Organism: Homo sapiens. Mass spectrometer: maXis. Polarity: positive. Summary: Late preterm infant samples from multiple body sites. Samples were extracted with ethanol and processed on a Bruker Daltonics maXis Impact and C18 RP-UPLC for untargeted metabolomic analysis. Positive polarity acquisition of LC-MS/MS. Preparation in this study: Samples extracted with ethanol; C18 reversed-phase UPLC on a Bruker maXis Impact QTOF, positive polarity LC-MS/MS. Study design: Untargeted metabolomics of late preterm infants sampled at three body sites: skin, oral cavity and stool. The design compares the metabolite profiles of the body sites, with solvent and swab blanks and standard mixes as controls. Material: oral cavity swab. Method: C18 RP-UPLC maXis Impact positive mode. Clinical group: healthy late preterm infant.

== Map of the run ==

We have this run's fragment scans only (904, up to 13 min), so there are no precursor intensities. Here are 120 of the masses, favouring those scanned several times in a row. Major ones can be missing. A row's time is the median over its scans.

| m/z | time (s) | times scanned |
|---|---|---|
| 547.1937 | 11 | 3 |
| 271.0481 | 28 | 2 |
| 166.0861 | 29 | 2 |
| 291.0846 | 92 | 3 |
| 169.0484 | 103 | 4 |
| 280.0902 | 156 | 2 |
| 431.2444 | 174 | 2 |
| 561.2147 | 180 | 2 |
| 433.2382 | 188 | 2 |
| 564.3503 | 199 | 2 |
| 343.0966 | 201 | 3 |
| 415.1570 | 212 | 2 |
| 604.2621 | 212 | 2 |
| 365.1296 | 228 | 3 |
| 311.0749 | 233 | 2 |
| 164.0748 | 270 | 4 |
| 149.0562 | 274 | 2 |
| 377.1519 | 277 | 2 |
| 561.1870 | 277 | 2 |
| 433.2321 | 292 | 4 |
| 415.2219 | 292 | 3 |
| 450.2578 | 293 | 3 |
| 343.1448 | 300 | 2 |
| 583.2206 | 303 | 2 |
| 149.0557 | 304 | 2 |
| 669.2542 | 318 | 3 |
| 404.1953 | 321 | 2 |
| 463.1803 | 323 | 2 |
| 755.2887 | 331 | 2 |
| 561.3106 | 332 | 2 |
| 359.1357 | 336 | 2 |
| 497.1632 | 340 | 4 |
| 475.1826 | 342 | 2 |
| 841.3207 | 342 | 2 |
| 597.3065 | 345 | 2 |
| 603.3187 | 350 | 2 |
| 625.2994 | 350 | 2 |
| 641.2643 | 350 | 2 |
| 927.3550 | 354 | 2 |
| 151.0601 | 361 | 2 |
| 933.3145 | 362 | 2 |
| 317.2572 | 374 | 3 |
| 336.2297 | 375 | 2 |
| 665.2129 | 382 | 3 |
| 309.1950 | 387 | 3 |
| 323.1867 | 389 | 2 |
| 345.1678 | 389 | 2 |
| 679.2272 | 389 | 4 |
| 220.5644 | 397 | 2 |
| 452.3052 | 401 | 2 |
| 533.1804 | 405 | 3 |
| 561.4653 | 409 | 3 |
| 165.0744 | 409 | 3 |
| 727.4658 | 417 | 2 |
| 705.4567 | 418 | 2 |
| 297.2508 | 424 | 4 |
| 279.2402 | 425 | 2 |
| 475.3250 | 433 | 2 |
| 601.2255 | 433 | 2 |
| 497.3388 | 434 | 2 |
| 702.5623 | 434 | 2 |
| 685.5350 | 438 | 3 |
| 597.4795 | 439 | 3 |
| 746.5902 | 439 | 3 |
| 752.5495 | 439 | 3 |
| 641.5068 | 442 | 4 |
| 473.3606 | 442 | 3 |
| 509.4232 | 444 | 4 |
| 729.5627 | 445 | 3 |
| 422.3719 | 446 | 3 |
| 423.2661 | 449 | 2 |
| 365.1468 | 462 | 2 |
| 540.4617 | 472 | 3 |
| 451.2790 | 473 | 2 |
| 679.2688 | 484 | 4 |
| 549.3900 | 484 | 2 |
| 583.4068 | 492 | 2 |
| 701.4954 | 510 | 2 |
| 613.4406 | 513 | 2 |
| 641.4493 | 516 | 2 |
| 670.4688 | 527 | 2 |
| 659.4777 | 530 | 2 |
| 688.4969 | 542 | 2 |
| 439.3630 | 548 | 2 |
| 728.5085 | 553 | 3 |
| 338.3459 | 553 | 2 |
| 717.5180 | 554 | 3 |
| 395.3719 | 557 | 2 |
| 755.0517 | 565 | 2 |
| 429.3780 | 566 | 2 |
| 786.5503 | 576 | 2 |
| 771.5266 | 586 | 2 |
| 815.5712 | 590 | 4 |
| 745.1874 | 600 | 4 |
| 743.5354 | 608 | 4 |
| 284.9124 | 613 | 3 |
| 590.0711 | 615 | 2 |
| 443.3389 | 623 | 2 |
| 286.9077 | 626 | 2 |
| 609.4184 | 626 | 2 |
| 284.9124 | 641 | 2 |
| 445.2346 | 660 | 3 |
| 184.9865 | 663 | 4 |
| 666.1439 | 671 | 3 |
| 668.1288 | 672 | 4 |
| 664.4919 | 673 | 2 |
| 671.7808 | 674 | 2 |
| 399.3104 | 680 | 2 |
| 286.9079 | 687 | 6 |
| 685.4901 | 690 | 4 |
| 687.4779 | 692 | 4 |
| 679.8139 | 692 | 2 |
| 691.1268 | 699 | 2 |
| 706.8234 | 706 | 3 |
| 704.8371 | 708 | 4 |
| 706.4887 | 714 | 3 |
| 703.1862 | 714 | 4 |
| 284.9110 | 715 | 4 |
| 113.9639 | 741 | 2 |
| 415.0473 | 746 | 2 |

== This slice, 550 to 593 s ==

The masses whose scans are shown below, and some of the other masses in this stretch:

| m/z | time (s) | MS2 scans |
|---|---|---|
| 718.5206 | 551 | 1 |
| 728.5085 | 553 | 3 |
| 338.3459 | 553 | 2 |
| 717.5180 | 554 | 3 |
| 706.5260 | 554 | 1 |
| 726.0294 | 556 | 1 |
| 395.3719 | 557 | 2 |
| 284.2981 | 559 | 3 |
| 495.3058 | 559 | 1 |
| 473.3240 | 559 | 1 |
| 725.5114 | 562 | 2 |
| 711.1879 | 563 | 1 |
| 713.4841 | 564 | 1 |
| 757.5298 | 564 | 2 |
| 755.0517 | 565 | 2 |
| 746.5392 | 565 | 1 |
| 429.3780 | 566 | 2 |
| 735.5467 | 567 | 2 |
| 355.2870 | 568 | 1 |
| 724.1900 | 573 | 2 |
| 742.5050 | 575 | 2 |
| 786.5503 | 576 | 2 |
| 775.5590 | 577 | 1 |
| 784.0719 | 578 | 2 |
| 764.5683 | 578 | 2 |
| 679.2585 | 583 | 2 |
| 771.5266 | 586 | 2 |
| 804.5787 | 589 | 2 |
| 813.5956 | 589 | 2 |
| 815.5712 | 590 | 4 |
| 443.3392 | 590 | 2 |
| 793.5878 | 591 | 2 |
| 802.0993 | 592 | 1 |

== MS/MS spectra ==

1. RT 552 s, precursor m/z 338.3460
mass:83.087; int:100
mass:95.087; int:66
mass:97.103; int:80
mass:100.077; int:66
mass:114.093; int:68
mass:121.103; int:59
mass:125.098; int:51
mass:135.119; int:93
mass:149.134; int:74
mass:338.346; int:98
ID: A weak lead: FA 22:1 amide, C22H43NO, [M+H]+.
Fragment ions:
m/z 83.087 C6H11+
m/z 95.087 C7H11+
m/z 97.103 C7H13+
m/z 100.077 C5H10NO+
m/z 114.093 C6H12NO+
m/z 121.103 C9H13+
m/z 125.098 C8H13O+
m/z 135.119 C10H15+
m/z 149.134 C11H17+
m/z 338.346 precursor

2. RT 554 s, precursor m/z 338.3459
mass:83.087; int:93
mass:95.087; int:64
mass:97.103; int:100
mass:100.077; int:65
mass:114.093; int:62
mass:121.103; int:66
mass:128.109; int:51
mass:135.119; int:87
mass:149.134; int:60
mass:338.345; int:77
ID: A weak lead: FA 22:1 amide, C22H43NO, [M+H]+.
Fragment ions:
m/z 83.087 C6H11+
m/z 95.087 C7H11+
m/z 97.103 C7H13+
m/z 100.077 C5H10NO+
m/z 114.093 C6H12NO+
m/z 121.103 C9H13+
m/z 128.109 C7H14NO+
m/z 135.119 C10H15+
m/z 149.134 C11H17+
m/z 338.345 precursor

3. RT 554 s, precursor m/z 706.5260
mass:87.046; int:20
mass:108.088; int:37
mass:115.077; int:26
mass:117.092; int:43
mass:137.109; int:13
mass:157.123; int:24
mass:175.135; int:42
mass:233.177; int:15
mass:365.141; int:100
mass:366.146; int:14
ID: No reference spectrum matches. No confident formula. Low-mass fragments fit 137.109 C8H13N2+, 115.077 C6H11O2+, 87.046 C4H7O2+.

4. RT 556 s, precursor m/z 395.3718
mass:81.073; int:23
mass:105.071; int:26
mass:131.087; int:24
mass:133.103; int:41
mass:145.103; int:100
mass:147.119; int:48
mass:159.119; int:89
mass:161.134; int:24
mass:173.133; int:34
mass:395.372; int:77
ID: Best ion formula, uncertain: C29H47+. Class: Steroids and steroid derivatives. A better scan would help confirm this.
Structure candidates, most likely first:
Ikshusterol, CCC(CCC(C)C1CCC2C3C(O)C=C4CC(O)CCC4(C)C3CCC12C)C(C)C as [M+H-2H2O]+: 15%
Stigmast-4-ene-3,6-diol, CCC(CCC(C)C1CCC2C3CC(O)C4=CC(O)CCC4(C)C3CCC12C)C(C)C as [M+H-2H2O]+: 4%
CCC(CCC(C)C1CCC2C3C=CC4=CC=CCC4(C)C3CCC12C)C(C)C as [M+H]+: 3%
other: 78%
Fragment ions:
m/z 105.071 C8H9+
m/z 131.087 C10H11+
m/z 133.103 C10H13+
m/z 145.103 C11H13+
m/z 159.119 C12H15+
m/z 161.134 C12H17+
m/z 173.133 C13H17+
m/z 395.372 precursor

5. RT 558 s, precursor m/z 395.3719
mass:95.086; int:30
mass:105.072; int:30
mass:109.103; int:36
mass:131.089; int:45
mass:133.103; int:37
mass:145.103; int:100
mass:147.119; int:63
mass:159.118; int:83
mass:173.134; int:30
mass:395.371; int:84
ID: Best ion formula, uncertain: C29H47+. Class: Steroids and steroid derivatives. A better scan would help confirm this.
Structure candidates, most likely first:
Ikshusterol, CCC(CCC(C)C1CCC2C3C(O)C=C4CC(O)CCC4(C)C3CCC12C)C(C)C as [M+H-2H2O]+: 13%
Stigmast-4-ene-3,6-diol, CCC(CCC(C)C1CCC2C3CC(O)C4=CC(O)CCC4(C)C3CCC12C)C(C)C as [M+H-2H2O]+: 3%
CCC(CCC(C)C1CCC2C3C=CC4=CC=CCC4(C)C3CCC12C)C(C)C as [M+H]+: 3%
other: 81%
Fragment ions:
m/z 95.086 C7H11+
m/z 105.072 C8H9+
m/z 109.103 C8H13+
m/z 133.103 C10H13+
m/z 145.103 C11H13+
m/z 147.119 C11H15+
m/z 159.118 C12H15+
m/z 173.134 C13H17+
m/z 395.371 precursor

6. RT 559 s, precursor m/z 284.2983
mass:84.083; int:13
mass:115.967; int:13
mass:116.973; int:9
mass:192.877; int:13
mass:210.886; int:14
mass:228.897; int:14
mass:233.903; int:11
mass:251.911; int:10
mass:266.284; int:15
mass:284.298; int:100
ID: Likely formula C18H37NO ([M+H]+, ion C18H38NO+).

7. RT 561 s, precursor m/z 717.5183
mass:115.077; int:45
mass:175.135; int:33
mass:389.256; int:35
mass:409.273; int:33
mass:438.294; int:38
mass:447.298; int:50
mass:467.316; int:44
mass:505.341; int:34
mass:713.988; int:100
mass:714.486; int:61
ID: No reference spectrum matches. No confident formula. Low-mass fragments fit 115.077 C6H11O2+.

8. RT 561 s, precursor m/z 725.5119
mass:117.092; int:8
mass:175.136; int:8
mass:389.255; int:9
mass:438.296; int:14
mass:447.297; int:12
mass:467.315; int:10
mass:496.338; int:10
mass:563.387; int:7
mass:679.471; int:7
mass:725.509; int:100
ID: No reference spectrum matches. No confident formula. Mass differences fit C2H6O to 679.471.

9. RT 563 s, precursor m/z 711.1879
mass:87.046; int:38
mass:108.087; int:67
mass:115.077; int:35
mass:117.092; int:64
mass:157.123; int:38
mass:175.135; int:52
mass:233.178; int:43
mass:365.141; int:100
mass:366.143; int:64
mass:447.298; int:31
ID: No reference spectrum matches. No confident formula. Low-mass fragments fit 115.077 C6H11O2+, 87.046 C4H7O2+.

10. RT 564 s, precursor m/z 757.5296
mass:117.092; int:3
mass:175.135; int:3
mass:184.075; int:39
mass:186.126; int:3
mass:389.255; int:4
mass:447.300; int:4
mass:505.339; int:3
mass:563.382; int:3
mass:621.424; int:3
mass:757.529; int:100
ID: Best ion formula, uncertain: C42H75N2NaO6P+. Another ion of the same compound would help confirm this.
Fragment ions:
m/z 117.092 C6H13O2+
m/z 186.126 C11H17NNa+
m/z 757.529 precursor

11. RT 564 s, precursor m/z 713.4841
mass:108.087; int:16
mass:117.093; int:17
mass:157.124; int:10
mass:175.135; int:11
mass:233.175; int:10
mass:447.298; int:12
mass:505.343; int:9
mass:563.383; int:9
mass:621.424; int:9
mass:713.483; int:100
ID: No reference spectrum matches. No confident formula. Low-mass fragments fit 157.124 C9H17O2+, 117.093 C6H13O2+.

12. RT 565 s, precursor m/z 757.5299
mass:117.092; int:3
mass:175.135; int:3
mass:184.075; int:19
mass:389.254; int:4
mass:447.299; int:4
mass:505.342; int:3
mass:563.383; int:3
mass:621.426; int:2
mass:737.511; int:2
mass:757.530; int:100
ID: Best ion formula, uncertain: C42H75N2NaO6P+. Another ion of the same compound would help confirm this.
Fragment ions:
m/z 117.092 C6H13O2+
m/z 757.530 precursor

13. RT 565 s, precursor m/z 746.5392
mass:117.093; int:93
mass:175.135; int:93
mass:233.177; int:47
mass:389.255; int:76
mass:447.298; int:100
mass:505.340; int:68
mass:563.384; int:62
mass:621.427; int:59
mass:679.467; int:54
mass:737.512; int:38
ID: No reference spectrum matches. Formula candidates: C40H76NO11+ 0.13. Low-mass fragments fit 117.093 C6H13O2+.

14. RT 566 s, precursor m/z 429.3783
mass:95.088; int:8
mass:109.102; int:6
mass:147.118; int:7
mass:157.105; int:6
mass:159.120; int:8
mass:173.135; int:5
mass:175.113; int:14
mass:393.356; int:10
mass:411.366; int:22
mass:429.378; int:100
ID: [M+H]+ of C29H48O2; a weak lead is CCC(CCC(C)C1CCC2C3C(=O)C=C4CC(O)CCC4(C)C3CCC12C)C(C)C or something close to it.
Structure candidates for C29H48O2 [M+H]+, most likely first:
CCC(CCC(C)C1CCC2C3C(=O)C=C4CC(O)CCC4(C)C3CCC12C)C(C)C: 24%
6alpha-hydroxystigmast-4-en-3-one, CCC(CCC(C)C1CCC2C3CC(O)C4=CC(=O)CCC4(C)C3CCC12C)C(C)C: 10%
CCC(CCC(C)C1CCC2C3C(C=O)=C4CC(O)CCC4(C)C3CCC12C)C(C)C: 5%
other: 61%
Fragment ions:
m/z 109.102 C8H13+
m/z 147.118 C11H15+
m/z 173.135 C13H17+
m/z 175.113 C12H15O+
m/z 393.356 C29H45+
m/z 411.366 C29H47O+
m/z 429.378 precursor

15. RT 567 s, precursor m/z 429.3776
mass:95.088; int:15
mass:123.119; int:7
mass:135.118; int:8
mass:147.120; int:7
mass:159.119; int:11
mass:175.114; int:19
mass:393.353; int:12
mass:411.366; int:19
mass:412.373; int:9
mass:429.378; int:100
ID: [M+H]+ of C29H48O2; a weak lead is CCC(CCC(C)C1CCC2C3C(=O)C=C4CC(O)CCC4(C)C3CCC12C)C(C)C or something close to it.
Structure candidates for C29H48O2 [M+H]+, most likely first:
CCC(CCC(C)C1CCC2C3C(=O)C=C4CC(O)CCC4(C)C3CCC12C)C(C)C: 24%
6alpha-hydroxystigmast-4-en-3-one, CCC(CCC(C)C1CCC2C3CC(O)C4=CC(=O)CCC4(C)C3CCC12C)C(C)C: 10%
CCC(CCC(C)C1CCC2C3C(C=O)=C4CC(O)CCC4(C)C3CCC12C)C(C)C: 5%
other: 61%
Fragment ions:
m/z 95.088 C7H11+
m/z 123.119 C9H15+
m/z 135.118 C10H15+
m/z 175.114 C12H15O+
m/z 393.353 C29H45+
m/z 411.366 C29H47O+
m/z 429.378 precursor

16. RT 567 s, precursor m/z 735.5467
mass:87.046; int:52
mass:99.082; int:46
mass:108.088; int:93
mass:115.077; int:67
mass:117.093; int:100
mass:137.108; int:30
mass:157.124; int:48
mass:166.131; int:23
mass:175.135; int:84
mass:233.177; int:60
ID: Best ion formula, uncertain: C42H76N2O6P+. A better scan would help confirm this.
Fragment ions:
m/z 87.046 C4H7O2+
m/z 99.082 C6H11O+
m/z 115.077 C6H11O2+
m/z 117.093 C6H13O2+
m/z 157.124 C9H17O2+

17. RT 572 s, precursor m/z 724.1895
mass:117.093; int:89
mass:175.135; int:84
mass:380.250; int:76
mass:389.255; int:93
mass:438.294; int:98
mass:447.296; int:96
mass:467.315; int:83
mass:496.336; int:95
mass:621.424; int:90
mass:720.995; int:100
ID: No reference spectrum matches. No confident formula.

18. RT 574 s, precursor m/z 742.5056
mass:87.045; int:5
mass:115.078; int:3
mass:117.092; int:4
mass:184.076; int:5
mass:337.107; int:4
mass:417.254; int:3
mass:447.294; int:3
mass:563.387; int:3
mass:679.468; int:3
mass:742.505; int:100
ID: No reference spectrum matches. No confident formula. Low-mass fragments fit 87.045 C4H7O2+.

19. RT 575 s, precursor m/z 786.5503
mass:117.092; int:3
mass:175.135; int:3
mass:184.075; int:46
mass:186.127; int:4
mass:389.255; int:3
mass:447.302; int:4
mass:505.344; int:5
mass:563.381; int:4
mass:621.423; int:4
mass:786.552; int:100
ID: Best ion formula, uncertain: C44H78NNaO7P+. Another ion of the same compound would help confirm this.
Fragment ions:
m/z 117.092 C6H13O2+
m/z 175.135 C9H19O3+

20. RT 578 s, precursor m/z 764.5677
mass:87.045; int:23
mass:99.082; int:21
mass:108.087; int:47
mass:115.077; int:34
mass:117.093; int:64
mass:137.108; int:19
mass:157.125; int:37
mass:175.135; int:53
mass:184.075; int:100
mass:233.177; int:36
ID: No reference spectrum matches. No confident formula. Low-mass fragments fit 115.077 C6H11O2+, 99.082 C6H11O+, 87.045 C4H7O2+.

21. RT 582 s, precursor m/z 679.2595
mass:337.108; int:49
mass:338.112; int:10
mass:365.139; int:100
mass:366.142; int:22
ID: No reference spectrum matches. Formula candidates: C33H43O15+ 0.41.

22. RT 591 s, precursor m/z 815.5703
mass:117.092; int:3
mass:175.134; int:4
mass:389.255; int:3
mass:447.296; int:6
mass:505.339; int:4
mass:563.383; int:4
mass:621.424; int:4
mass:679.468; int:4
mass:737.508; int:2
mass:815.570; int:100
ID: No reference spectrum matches. No confident formula.

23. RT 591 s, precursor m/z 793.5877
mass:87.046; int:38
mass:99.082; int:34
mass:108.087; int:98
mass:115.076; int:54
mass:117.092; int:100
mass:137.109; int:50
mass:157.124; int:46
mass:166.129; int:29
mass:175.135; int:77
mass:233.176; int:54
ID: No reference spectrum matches. No confident formula. Low-mass fragments fit 157.124 C9H17O2+, 137.109 C8H13N2+, 99.082 C6H11O+, 87.046 C4H7O2+.

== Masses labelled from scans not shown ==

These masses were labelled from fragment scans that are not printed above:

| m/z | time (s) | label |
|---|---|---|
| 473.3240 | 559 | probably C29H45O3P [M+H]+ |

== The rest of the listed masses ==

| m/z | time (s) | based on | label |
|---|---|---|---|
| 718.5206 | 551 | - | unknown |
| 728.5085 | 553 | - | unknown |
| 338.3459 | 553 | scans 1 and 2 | tentatively FA 22:1 amide, C22H43NO [M+H]+, usually a lab contaminant |
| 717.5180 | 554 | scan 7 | unknown |
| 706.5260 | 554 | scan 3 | unknown |
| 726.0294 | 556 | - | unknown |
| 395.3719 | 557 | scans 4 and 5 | tentatively C29H47+ |
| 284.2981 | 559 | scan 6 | probably C18H37NO [M+H]+ |
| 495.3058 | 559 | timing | probably [M+Na]+ of the molecule that gives 473.3240 (C29H45O3P) |
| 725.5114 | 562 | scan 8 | unknown |
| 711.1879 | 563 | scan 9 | unknown |
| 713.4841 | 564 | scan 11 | unknown |
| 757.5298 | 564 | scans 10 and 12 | tentatively C42H75N2NaO6P+ |
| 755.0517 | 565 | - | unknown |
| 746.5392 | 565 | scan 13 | unknown |
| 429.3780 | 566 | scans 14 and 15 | tentatively CCC(CCC(C)C1CCC2C3C(=O)C=C4CC(O)CCC4(C)C3CCC12C)C(C)C or an isomer, C29H48O2 [M+H]+ |
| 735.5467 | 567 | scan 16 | tentatively C42H76N2O6P+ |
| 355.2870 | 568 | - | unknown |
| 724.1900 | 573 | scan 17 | unknown |
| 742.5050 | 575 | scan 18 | unknown |
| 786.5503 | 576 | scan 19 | tentatively C44H78NNaO7P+ |
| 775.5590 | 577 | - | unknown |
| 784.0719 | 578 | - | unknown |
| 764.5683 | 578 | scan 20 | unknown |
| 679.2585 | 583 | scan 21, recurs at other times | unknown (perhaps background, or a peak's tail) |
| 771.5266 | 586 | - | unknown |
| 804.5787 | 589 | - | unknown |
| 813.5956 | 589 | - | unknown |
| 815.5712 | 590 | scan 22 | unknown |
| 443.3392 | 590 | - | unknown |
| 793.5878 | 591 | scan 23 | unknown |
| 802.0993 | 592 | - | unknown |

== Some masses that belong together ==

- At 559 s, 2 masses probably come from one molecule, C29H45O3P: 473.3240 [M+H]+ and 495.3058 [M+Na]+.